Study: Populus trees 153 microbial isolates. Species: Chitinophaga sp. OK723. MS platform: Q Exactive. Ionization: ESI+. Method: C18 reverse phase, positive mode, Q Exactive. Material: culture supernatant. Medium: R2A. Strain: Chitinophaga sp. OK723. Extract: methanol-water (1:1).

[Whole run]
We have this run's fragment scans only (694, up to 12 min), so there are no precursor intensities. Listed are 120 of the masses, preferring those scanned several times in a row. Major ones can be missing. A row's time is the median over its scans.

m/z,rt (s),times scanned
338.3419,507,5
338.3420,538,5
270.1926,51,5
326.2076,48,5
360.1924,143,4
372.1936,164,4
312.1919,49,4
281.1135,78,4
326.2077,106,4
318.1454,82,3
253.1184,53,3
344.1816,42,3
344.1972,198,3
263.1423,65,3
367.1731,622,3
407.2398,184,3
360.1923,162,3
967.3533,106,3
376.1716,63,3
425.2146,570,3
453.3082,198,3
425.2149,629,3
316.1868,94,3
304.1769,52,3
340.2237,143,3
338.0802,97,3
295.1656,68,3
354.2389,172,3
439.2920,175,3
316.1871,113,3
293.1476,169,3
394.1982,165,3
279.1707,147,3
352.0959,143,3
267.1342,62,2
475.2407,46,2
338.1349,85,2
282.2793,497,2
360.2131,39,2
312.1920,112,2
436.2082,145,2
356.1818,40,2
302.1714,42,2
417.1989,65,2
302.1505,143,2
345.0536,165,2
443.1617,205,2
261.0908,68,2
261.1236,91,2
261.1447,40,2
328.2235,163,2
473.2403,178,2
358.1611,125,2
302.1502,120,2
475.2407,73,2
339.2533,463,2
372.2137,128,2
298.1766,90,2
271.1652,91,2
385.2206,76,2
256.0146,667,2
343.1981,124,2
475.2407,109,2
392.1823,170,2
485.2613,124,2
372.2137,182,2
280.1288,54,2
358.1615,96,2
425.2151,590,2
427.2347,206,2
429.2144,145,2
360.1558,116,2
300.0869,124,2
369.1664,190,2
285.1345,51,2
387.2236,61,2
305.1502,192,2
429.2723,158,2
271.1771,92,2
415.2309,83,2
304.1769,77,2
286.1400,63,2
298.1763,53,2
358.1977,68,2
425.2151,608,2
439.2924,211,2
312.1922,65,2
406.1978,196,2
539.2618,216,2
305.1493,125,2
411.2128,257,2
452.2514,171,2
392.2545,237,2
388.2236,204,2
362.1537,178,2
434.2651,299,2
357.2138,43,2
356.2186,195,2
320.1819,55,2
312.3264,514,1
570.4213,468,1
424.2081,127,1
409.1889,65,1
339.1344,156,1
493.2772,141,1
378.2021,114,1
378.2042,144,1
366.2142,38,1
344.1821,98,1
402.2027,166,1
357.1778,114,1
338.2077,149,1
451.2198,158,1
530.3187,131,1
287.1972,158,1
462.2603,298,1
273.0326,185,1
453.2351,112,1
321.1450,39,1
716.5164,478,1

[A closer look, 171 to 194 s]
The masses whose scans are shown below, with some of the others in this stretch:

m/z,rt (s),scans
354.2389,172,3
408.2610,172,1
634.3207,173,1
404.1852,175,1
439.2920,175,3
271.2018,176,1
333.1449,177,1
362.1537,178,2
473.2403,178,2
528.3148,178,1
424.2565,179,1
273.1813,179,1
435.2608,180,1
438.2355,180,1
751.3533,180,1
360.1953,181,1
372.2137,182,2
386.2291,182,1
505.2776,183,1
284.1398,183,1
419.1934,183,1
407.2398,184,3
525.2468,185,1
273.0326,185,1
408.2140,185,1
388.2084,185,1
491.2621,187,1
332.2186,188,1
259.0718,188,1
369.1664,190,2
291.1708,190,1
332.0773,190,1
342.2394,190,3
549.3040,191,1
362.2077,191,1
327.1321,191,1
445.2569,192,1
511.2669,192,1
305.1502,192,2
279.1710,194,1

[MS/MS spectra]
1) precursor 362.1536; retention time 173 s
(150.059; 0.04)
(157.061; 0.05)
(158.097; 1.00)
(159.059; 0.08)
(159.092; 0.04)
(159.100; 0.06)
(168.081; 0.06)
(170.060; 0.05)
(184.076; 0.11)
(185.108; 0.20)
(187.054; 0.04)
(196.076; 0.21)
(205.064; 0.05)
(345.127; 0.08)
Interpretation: C18H24N3O3S+; most likely C18H23N3O3S as [M+H]+. No structure assigned. Confidence 1.00. Likely class: Carboxylic acids and derivatives.
Ranked candidates for C18H23N3O3S [M+H]+:
  0.18 CSCCC(NC(=O)C1Cc2c([nH]c3ccccc23)C(C)N1)C(=O)O (in silico)
  0.82 something else
Peak assignments:
  157.061 = C6H9N2O3+
  158.097 = C11H12N+
  159.059 = C6H11N2OS+
  185.108 = C12H13N2+ (loss of C6H11NO3S)
  345.127 = C18H21N2O3S+ (loss of NH3)

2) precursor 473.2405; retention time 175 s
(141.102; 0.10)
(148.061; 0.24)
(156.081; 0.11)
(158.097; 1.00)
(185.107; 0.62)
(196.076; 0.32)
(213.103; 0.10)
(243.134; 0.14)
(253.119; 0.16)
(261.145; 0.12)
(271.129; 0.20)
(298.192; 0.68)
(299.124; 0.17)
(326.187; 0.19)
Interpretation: C24H33N4O6+; most likely C24H32N4O6 as [M+H]+. No structure assigned. Confidence 0.98.
Peak assignments:
  141.102 = C7H13N2O+
  148.061 = C5H10NO4+
  156.081 = C11H10N+
  158.097 = C11H12N+
  185.107 = C12H13N2+
  196.076 = C13H10NO+
  213.103 = C13H13N2O+
  243.134 = C11H19N2O4+
  253.119 = C12H17N2O4+
  261.145 = C11H21N2O5+
  271.129 = C12H19N2O5+
  298.192 = C18H24N3O+ (loss of C6H9NO5)
  299.124 = C13H19N2O6+ (loss of C11H14N2)
  326.187 = C19H24N3O2+ (loss of C5H9NO4)

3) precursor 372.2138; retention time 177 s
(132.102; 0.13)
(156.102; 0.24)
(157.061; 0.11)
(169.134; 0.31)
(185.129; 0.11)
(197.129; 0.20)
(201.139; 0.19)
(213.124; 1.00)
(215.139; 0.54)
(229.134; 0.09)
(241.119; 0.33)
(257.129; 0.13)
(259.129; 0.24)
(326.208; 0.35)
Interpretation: C17H30N3O6+; most likely C17H29N3O6 as [M+H]+. No structure assigned. Confidence 0.94.
Peak assignments:
  132.102 = C6H14NO2+
  156.102 = C8H14NO2+
  157.061 = C6H9N2O3+
  169.134 = C9H17N2O+
  185.129 = C9H17N2O2+ (loss of C8H13NO4)
  197.129 = C10H17N2O2+ (loss of C7H13NO4)
  201.139 = C13H17N2+
  213.124 = C10H17N2O3+ (loss of C7H13NO3)
  215.139 = C10H19N2O3+ (loss of C7H11NO3)
  229.134 = C14H17N2O+
  241.119 = C11H17N2O4+ (loss of C6H13NO2)
  257.129 = C15H17N2O2+
  259.129 = C11H19N2O5+ (loss of C6H11NO)
  326.208 = C16H28N3O4+ (loss of CH2O2)

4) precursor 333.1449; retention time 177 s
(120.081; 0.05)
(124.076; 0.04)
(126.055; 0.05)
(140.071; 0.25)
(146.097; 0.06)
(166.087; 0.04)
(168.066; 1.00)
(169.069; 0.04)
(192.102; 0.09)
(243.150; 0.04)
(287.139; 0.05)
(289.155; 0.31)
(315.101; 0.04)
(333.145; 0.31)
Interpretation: C17H21N2O5+; most likely C17H20N2O5 as [M+H]+. No structure assigned. Confidence 0.86.
Peak assignments:
  120.081 = C8H10N+
  124.076 = C7H10NO+
  126.055 = C6H8NO2+
  140.071 = C7H10NO2+ (loss of C10H11NO3)
  146.097 = C10H12N+ (loss of C7H9NO5)
  168.066 = C8H10NO3+ (loss of C9H11NO2)
  192.102 = C11H14NO2+ (loss of C6H7NO3)
  243.150 = C15H19N2O+ (loss of C2H2O4)
  287.139 = C16H19N2O3+ (loss of CH2O2)
  289.155 = C16H21N2O3+ (loss of CO2)
  333.145 = C17H21N2O5+ precursor

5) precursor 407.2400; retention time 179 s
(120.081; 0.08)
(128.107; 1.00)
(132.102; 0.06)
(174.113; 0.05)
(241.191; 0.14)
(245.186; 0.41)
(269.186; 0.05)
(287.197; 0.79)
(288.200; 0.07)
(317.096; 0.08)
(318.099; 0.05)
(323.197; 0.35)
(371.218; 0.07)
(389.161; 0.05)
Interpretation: C18H35N2O8+; most likely C18H34N2O8 as [M+H]+. No structure assigned. Confidence 0.87.
Peak assignments:
  120.081 = C8H10N+
  128.107 = C7H14NO+
  132.102 = C6H14NO2+
  174.113 = C8H16NO3+
  241.191 = C13H25N2O2+ (loss of C5H10O6)
  245.186 = C12H25N2O3+ (loss of C6H10O5)
  269.186 = C14H25N2O3+ (loss of C4H10O5)
  287.197 = C14H27N2O4+ (loss of C4H8O4)
  323.197 = C17H27N2O4+
  371.218 = C18H31N2O6+ (loss of 2 H2O)

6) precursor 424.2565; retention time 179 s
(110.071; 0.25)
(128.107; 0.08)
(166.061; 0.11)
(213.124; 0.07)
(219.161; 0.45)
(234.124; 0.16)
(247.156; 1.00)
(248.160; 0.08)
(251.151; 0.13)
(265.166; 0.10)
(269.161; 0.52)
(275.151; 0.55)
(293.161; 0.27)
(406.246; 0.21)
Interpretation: C20H34N5O5+; most likely C20H33N5O5 as [M+H]+. No structure assigned. Confidence 0.95.
Peak assignments:
  110.071 = C5H8N3+
  128.107 = C7H14NO+
  166.061 = C7H8N3O2+
  213.124 = C10H17N2O3+
  219.161 = C12H19N4+
  234.124 = C12H16N3O2+ (loss of C8H18N2O3)
  247.156 = C13H19N4O+ (loss of C7H15NO4)
  251.151 = C12H19N4O2+ (loss of C8H15NO3)
  265.166 = C13H21N4O2+ (loss of C7H13NO3)
  269.161 = C12H21N4O3+ (loss of C8H13NO2)
  275.151 = C14H19N4O2+ (loss of C6H15NO3)
  293.161 = C14H21N4O3+ (loss of C6H13NO2)
  406.246 = C20H32N5O4+ (loss of H2O)

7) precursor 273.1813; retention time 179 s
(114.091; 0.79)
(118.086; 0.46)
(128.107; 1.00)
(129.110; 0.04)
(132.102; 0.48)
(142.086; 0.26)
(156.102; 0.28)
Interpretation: C13H25N2O4+; most likely C13H24N2O4 as [M+H]+. No structure assigned. Confidence 1.00.
Peak assignments:
  114.091 = C6H12NO+ (loss of C7H13NO3)
  118.086 = C5H12NO2+ (loss of C8H13NO2)
  128.107 = C7H14NO+ (loss of C6H11NO3)
  132.102 = C6H14NO2+ (loss of C7H11NO2)
  142.086 = C7H12NO2+ (loss of C6H13NO2)
  156.102 = C8H14NO2+ (loss of C5H11NO2)

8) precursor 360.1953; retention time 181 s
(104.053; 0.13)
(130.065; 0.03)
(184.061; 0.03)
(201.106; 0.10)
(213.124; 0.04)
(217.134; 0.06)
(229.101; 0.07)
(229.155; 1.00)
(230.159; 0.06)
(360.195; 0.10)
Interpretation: C16H30N3O4S+; most likely C16H29N3O4S as [M+H]+. No structure assigned. Confidence 0.92.
Ranked candidates for C16H29N3O4S [M+H]+:
  0.26 Met-Pro-Ile, CCC(C)C(NC(=O)C1CCCN1C(=O)C(N)CCSC)C(=O)O
  0.21 Met-Pro-Leu, CSCCC(N)C(=O)N1CCCC1C(=O)NC(CC(C)C)C(=O)O
  0.53 something else
Peak assignments:
  104.053 = C4H10NS+
  201.106 = C9H17N2OS+ (loss of C7H13NO3)
  217.134 = C13H17N2O+
  229.101 = C10H17N2O2S+ (loss of C6H13NO2)
  229.155 = C11H21N2O3+ (loss of C5H9NOS)
  360.195 = C16H30N3O4S+ precursor

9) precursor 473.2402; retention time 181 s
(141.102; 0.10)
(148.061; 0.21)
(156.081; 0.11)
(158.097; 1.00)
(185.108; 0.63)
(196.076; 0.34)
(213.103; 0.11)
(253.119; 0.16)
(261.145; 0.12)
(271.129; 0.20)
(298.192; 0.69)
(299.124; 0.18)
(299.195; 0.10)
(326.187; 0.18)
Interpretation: C24H33N4O6+; most likely C24H32N4O6 as [M+H]+. No structure assigned. Confidence 0.98.
Peak assignments:
  141.102 = C7H13N2O+
  148.061 = C5H10NO4+
  156.081 = C11H10N+
  158.097 = C11H12N+
  185.108 = C12H13N2+
  196.076 = C13H10NO+
  213.103 = C13H13N2O+
  253.119 = C12H17N2O4+
  261.145 = C11H21N2O5+
  271.129 = C12H19N2O5+
  298.192 = C18H24N3O+ (loss of C6H9NO5)
  299.124 = C13H19N2O6+ (loss of C11H14N2)
  326.187 = C19H24N3O2+ (loss of C5H9NO4)

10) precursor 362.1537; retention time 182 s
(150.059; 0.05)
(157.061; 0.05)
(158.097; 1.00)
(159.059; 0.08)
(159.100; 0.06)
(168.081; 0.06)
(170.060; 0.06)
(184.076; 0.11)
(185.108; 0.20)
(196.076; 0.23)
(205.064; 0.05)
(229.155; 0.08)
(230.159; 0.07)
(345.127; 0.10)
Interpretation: C18H24N3O3S+; most likely C18H23N3O3S as [M+H]+. No structure assigned. Confidence 1.00. Likely class: Carboxylic acids and derivatives.
Ranked candidates for C18H23N3O3S [M+H]+:
  0.18 CSCCC(NC(=O)C1Cc2c([nH]c3ccccc23)C(C)N1)C(=O)O (in silico)
  0.82 something else
Peak assignments:
  150.059 = C5H12NO2S+
  157.061 = C6H9N2O3+
  158.097 = C11H12N+
  159.059 = C6H11N2OS+
  185.108 = C12H13N2+ (loss of C6H11NO3S)
  345.127 = C18H21N2O3S+ (loss of NH3)

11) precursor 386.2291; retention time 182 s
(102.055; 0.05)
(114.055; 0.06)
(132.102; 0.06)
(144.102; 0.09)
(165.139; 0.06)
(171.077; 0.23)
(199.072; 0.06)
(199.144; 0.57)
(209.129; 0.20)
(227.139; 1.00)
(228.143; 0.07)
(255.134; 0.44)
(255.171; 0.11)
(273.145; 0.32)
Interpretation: C18H32N3O6+; most likely C18H31N3O6 as [M+H]+. No structure assigned. Confidence 0.76.
Peak assignments:
  102.055 = C4H8NO2+
  114.055 = C5H8NO2+
  132.102 = C6H14NO2+
  144.102 = C7H14NO2+
  165.139 = C10H17N2+
  171.077 = C7H11N2O3+
  199.072 = C8H11N2O4+ (loss of C10H21NO2)
  199.144 = C10H19N2O2+ (loss of C8H13NO4)
  209.129 = C11H17N2O2+ (loss of C7H15NO4)
  227.139 = C11H19N2O3+ (loss of C7H13NO3)
  255.134 = C12H19N2O4+ (loss of C6H13NO2)
  255.171 = C13H23N2O3+ (loss of C5H9NO3)
  273.145 = C12H21N2O5+ (loss of C6H11NO)

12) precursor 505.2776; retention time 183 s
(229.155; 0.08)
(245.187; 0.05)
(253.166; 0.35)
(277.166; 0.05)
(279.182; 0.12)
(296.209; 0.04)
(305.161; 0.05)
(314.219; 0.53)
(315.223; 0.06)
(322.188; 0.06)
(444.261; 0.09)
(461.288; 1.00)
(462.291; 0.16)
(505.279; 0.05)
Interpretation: Ion formula probably C24H37N6O6+. Confidence 0.71.
Peak assignments:
  229.155 = C11H21N2O3+
  245.187 = C12H25N2O3+
  253.166 = C12H21N4O2+
  277.166 = C14H21N4O2+
  279.182 = C14H23N4O2+
  296.209 = C14H26N5O2+
  305.161 = C15H21N4O3+
  314.219 = C14H28N5O3+ (loss of C10H9NO3)
  322.188 = C15H24N5O3+ (loss of C9H13NO3)
  444.261 = C23H34N5O4+ (loss of CH3NO2)
  461.288 = C23H37N6O4+ (loss of CO2)
  505.279 = C24H37N6O6+ precursor

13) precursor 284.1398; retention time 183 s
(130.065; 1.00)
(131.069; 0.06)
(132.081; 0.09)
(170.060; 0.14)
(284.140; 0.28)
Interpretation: [M+H]+, C16H17N3O2, O=C1NC(Cc2c[nH]c3ccccc23)C(=O)N2CCCC12, cyclo(L-Trp-L-Pro) [level 2].
Peak assignments:
  130.065 = C9H8N+ indolylmethyl (quinolinium)
  132.081 = C9H10N+ (loss of C7H8N2O2)
  170.060 = C11H8NO+ (loss of C5H10N2O)
  284.140 = C16H18N3O2+ precursor

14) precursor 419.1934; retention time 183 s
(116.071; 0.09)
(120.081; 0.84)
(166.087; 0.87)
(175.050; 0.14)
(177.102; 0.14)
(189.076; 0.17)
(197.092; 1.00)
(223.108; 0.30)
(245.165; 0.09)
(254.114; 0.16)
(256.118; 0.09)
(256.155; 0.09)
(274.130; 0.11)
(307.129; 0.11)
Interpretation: C20H27N4O6+; most likely C20H26N4O6 as [M+H]+. No structure assigned. Confidence 0.92.
Peak assignments:
  116.071 = C5H10NO2+
  120.081 = C8H10N+
  166.087 = C9H12NO2+
  175.050 = C9H7N2O2+
  177.102 = C10H13N2O+
  189.076 = C8H13O5+
  197.092 = C9H13N2O3+
  223.108 = C11H15N2O3+ (loss of C9H12N2O3)
  245.165 = C15H21N2O+ (loss of C5H6N2O5)
  254.114 = C11H16N3O4+ (loss of C9H11NO2)
  256.118 = C12H18NO5+ (loss of C8H9N3O)
  256.155 = C13H22NO4+ (loss of C7H5N3O2)
  274.130 = C12H20NO6+ (loss of C8H7N3)
  307.129 = C15H19N2O5+ (loss of C5H8N2O)

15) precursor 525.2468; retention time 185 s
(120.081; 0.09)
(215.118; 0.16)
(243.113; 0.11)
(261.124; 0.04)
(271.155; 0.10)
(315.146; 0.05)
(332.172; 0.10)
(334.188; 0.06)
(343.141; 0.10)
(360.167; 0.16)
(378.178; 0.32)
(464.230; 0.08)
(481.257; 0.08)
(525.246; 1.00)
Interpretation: C26H33N6O6+; most likely C26H32N6O6 as [M+H]+. No structure assigned. Confidence 0.84.
Peak assignments:
  120.081 = C8H10N+
  215.118 = C13H15N2O+
  243.113 = C14H15N2O2+
  261.124 = C14H17N2O3+
  271.155 = C15H19N4O+
  315.146 = C16H19N4O3+
  332.172 = C16H22N5O3+ (loss of C10H11NO3)
  334.188 = C16H24N5O3+ (loss of C10H9NO3)
  343.141 = C17H19N4O4+ (loss of C9H14N2O2)
  360.167 = C17H22N5O4+ (loss of C9H11NO2)
  378.178 = C17H24N5O5+ (loss of C9H9NO)
  464.230 = C25H30N5O4+ (loss of CH3NO2)
  481.257 = C25H33N6O4+ (loss of CO2)
  525.246 = C26H33N6O6+ precursor

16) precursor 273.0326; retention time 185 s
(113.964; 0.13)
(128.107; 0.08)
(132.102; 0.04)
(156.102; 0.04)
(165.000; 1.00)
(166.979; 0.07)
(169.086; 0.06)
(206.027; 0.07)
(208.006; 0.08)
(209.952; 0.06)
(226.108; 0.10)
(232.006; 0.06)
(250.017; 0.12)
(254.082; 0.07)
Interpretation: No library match. Ranked ion formulas (unconfirmed): C13H9N2O3S+ 0.32.

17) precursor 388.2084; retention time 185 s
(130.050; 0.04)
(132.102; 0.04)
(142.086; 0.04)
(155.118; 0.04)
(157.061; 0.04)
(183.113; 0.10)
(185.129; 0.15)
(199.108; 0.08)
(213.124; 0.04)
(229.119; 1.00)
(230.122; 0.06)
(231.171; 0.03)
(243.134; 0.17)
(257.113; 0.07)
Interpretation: C17H30N3O7+; most likely C17H29N3O7 as [M+H]+. No structure assigned. Confidence 0.99.
Peak assignments:
  132.102 = C6H14NO2+
  142.086 = C7H12NO2+
  183.113 = C9H15N2O2+
  185.129 = C9H17N2O2+
  199.108 = C9H15N2O3+ (loss of C8H15NO4)
  229.119 = C10H17N2O4+ (loss of C7H13NO3)
  243.134 = C11H19N2O4+ (loss of C6H11NO3)
  257.113 = C11H17N2O5+ (loss of C6H13NO2)

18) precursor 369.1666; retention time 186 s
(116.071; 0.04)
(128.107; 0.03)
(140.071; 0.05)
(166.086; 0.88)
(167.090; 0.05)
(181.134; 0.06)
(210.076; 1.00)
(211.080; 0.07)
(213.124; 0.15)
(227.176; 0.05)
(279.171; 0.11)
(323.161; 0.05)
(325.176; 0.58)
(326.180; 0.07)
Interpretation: C17H25N2O7+; most likely C17H24N2O7 as [M+H]+. No structure assigned. Confidence 0.86.
Peak assignments:
  116.071 = C5H10NO2+
  140.071 = C7H10NO2+
  166.086 = C9H12NO2+
  181.134 = C10H17N2O+ (loss of C7H8O6)
  210.076 = C10H12NO4+ (loss of C7H13NO3)
  213.124 = C10H17N2O3+ (loss of C7H8O4)
  279.171 = C15H23N2O3+ (loss of C2H2O4)
  323.161 = C16H23N2O5+ (loss of CH2O2)
  325.176 = C16H25N2O5+ (loss of CO2)

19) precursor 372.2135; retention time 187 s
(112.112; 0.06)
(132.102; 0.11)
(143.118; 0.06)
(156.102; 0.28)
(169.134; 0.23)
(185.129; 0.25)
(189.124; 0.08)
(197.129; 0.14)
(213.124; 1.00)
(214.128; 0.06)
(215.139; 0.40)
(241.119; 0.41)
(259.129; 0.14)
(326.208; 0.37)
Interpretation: C17H30N3O6+; most likely C17H29N3O6 as [M+H]+. No structure assigned. Confidence 0.96.
Peak assignments:
  112.112 = C7H14N+
  132.102 = C6H14NO2+
  143.118 = C7H15N2O+
  156.102 = C8H14NO2+
  169.134 = C9H17N2O+
  185.129 = C9H17N2O2+ (loss of C8H13NO4)
  189.124 = C8H17N2O3+ (loss of C9H13NO3)
  197.129 = C10H17N2O2+ (loss of C7H13NO4)
  213.124 = C10H17N2O3+ (loss of C7H13NO3)
  215.139 = C10H19N2O3+ (loss of C7H11NO3)
  241.119 = C11H17N2O4+ (loss of C6H13NO2)
  259.129 = C11H19N2O5+ (loss of C6H11NO)
  326.208 = C16H28N3O4+ (loss of CH2O2)

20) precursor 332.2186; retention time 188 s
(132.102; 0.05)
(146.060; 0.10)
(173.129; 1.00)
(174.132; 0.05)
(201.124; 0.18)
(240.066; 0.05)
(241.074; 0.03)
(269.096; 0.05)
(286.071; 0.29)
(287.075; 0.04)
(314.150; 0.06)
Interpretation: C15H30N3O5+; most likely C15H29N3O5 as [M+H]+. No structure assigned. This scan alone may not settle the call. Confidence 0.81.
Ranked candidates for C15H29N3O5 [M+H]+:
  0.19 Ser-Leu-Leu, CC(C)CC(NC(=O)C(CC(C)C)NC(=O)C(N)CO)C(=O)O
  0.08 Ser-Leu-Ile, CCC(C)C(NC(=O)C(CC(C)C)NC(=O)C(N)CO)C(=O)O
  0.06 Ser-Ile-Leu, CCC(C)C(NC(=O)C(N)CO)C(=O)NC(CC(C)C)C(=O)O
  0.04 Ser-Ile-Ile, CCC(C)C(NC(=O)C(NC(=O)C(N)CO)C(C)CC)C(=O)O
  0.63 something else
Peak assignments:
  132.102 = C6H14NO2+
  146.060 = C9H8NO+
  173.129 = C8H17N2O2+ (loss of C7H13NO3)
  201.124 = C9H17N2O3+ (loss of C6H13NO2)

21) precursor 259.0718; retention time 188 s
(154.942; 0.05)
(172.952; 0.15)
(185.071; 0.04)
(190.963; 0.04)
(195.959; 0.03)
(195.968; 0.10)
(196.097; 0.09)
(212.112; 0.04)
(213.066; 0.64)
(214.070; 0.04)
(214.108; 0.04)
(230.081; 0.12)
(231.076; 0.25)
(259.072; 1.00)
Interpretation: Ion formula probably C13H11N2O4+. Confidence 0.76.
Peak assignments:
  185.071 = C11H9N2O+ (loss of C2H2O3)
  213.066 = C12H9N2O2+ (loss of CH2O2)
  231.076 = C12H11N2O3+ (loss of CO)
  259.072 = C13H11N2O4+ precursor

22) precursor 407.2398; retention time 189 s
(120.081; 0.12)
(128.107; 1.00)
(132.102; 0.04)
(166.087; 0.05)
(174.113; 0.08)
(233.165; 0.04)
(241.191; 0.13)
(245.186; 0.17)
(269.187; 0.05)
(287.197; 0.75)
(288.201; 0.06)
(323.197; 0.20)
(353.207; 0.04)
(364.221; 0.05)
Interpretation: C18H35N2O8+; most likely C18H34N2O8 as [M+H]+. No structure assigned. Confidence 0.86.
Peak assignments:
  120.081 = C8H10N+
  128.107 = C7H14NO+
  166.087 = C9H12NO2+
  174.113 = C8H16NO3+
  241.191 = C13H25N2O2+ (loss of C5H10O6)
  245.186 = C12H25N2O3+ (loss of C6H10O5)
  269.187 = C14H25N2O3+ (loss of C4H10O5)
  287.197 = C14H27N2O4+ (loss of C4H8O4)
  323.197 = C17H27N2O4+
  353.207 = C18H29N2O5+ (loss of 3 H2O)

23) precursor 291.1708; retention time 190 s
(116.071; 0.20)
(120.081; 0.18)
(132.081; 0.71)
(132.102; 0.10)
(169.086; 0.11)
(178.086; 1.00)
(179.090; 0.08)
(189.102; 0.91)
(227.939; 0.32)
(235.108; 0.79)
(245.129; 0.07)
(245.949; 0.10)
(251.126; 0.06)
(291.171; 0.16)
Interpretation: C16H23N2O3+; most likely C16H22N2O3 as [M+H]+. No structure assigned. Confidence 0.87.
Peak assignments:
  116.071 = C5H10NO2+ (loss of C11H13NO)
  120.081 = C8H10N+ (loss of C8H13NO3)
  132.081 = C9H10N+ (loss of C7H13NO3)
  132.102 = C6H14NO2+ (loss of C10H9NO)
  169.086 = C9H13O3+ (loss of C7H10N2)
  178.086 = C10H12NO2+ (loss of C6H11NO)
  189.102 = C11H13N2O+ (loss of C5H10O2)
  235.108 = C12H15N2O3+ (loss of C4H8)
  245.129 = C14H17N2O2+ (loss of C2H6O)
  291.171 = C16H23N2O3+ precursor

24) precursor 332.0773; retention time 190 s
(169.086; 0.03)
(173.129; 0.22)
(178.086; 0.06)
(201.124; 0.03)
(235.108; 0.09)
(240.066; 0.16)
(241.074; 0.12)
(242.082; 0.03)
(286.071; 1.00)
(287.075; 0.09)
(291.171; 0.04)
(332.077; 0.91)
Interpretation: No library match. No formula scored well. Precursor loses CH2O2 to 286.071.

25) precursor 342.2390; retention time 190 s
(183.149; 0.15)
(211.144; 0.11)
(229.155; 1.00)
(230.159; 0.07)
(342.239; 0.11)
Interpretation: [M+H]+ of C17H31N3O4: diprotin A, CCC(C)C(N)C(=O)N1CCCC1C(=O)NC(C(=O)O)C(C)CC, or an isomer much like it. Confidence 0.97. Likely class: Carboxylic acids and derivatives.
Ranked candidates for C17H31N3O4 [M+H]+:
  0.19 diprotin A, CCC(C)C(N)C(=O)N1CCCC1C(=O)NC(C(=O)O)C(C)CC
  0.07 Leu-Pro-Ile, CCC(C)C(NC(=O)C1CCCN1C(=O)C(N)CC(C)C)C(=O)O
  0.06 Ile-Pro-Leu, CCC(C)C(N)C(=O)N1CCCC1C(=O)NC(CC(C)C)C(=O)O
  0.05 Leu-Pro-Leu, CC(C)CC(N)C(=O)N1CCCC1C(=O)NC(CC(C)C)C(=O)O
  0.63 something else
Peak assignments:
  183.149 = C10H19N2O+ (loss of C7H13NO3)
  211.144 = C11H19N2O2+ (loss of C6H13NO2)
  229.155 = C11H21N2O3+ (loss of C6H11NO)
  342.239 = C17H32N3O4+ precursor

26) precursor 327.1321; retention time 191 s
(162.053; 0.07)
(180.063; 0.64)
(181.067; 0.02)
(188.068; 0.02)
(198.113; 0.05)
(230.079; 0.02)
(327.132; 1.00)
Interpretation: C16H20N2NaO4+; most likely C16H20N2O4 as [M+Na]+. No structure assigned. Confidence 0.95.
Peak assignments:
  162.053 = C7H9NNaO2+ (loss of C9H11NO2)
  180.063 = C7H11NNaO3+ (loss of C9H9NO)
  198.113 = C10H16NO3+ (loss of C6H4NNaO)
  327.132 = C16H20N2NaO4+ precursor

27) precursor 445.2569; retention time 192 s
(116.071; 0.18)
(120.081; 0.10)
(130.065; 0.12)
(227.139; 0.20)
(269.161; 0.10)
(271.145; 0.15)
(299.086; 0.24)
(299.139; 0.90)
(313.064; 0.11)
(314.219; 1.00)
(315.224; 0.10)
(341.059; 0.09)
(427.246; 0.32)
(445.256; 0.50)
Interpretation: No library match. No formula scored well. Precursor loses H2O to 427.246. By mass alone: 130.065 C9H8N+, 120.081 C8H10N+, 116.071 C5H10NO2+.

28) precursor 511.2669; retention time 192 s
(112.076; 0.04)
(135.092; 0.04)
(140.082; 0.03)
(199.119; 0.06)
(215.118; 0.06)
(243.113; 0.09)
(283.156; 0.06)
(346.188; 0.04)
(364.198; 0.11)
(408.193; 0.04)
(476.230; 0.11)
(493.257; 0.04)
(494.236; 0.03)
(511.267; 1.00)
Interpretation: C26H35N6O5+; most likely C26H34N6O5 as [M+H]+. No structure assigned. Confidence 0.98.
Peak assignments:
  112.076 = C6H10NO+
  135.092 = C8H11N2+
  140.082 = C6H10N3O+
  199.119 = C8H15N4O2+
  215.118 = C13H15N2O+
  243.113 = C14H15N2O2+
  283.156 = C16H19N4O+
  346.188 = C17H24N5O3+ (loss of C9H11NO2)
  364.198 = C17H26N5O4+ (loss of C9H9NO)
  408.193 = C23H26N3O4+ (loss of C3H9N3O)
  476.230 = C26H30N5O4+ (loss of H2O + NH3)
  493.257 = C26H33N6O4+ (loss of H2O)
  511.267 = C26H35N6O5+ precursor

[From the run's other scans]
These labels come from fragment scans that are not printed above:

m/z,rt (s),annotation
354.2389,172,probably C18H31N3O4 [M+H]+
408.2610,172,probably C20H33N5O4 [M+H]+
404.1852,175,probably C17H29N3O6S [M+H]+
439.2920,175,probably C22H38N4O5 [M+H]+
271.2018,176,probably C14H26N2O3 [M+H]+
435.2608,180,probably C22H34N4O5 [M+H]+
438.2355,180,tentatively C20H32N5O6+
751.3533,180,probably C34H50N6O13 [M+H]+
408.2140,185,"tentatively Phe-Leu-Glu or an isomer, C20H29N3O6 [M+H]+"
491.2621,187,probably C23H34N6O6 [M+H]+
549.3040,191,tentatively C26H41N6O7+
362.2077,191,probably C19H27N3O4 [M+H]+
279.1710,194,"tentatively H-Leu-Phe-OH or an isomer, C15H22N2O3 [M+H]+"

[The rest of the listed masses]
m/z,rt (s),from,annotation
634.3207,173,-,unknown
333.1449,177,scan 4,probably C17H20N2O5 [M+H]+
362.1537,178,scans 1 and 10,probably C18H23N3O3S [M+H]+
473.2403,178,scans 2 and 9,probably C24H32N4O6 [M+H]+
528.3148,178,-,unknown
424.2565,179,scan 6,probably C20H33N5O5 [M+H]+
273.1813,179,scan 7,probably C13H24N2O4 [M+H]+
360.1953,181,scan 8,probably C16H29N3O4S [M+H]+
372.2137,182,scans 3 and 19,probably C17H29N3O6 [M+H]+
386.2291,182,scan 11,probably C18H31N3O6 [M+H]+
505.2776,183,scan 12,tentatively C24H37N6O6+
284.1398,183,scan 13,"putatively cyclo(L-Trp-L-Pro), C16H17N3O2 [M+H]+"
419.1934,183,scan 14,probably C20H26N4O6 [M+H]+
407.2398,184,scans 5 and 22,probably C18H34N2O8 [M+H]+
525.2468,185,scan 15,probably C26H32N6O6 [M+H]+
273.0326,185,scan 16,unknown
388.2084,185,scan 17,probably C17H29N3O7 [M+H]+
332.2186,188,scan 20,probably C15H29N3O5 [M+H]+
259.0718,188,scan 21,tentatively C13H11N2O4+
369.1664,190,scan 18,probably C17H24N2O7 [M+H]+
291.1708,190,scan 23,probably C16H22N2O3 [M+H]+
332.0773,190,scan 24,unknown
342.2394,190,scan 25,"diprotin A or an isomer, C17H31N3O4 [M+H]+"
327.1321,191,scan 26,probably C16H20N2O4 [M+Na]+
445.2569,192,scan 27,unknown
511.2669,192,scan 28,probably C26H34N6O5 [M+H]+
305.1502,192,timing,probably [M+H]+ of the molecule that gives 327.1321 (C16H20N2O4)

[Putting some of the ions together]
- At 191 s, 2 masses probably come from one molecule, C16H20N2O4: 327.1321 [M+Na]+ and 305.1502 [M+H]+.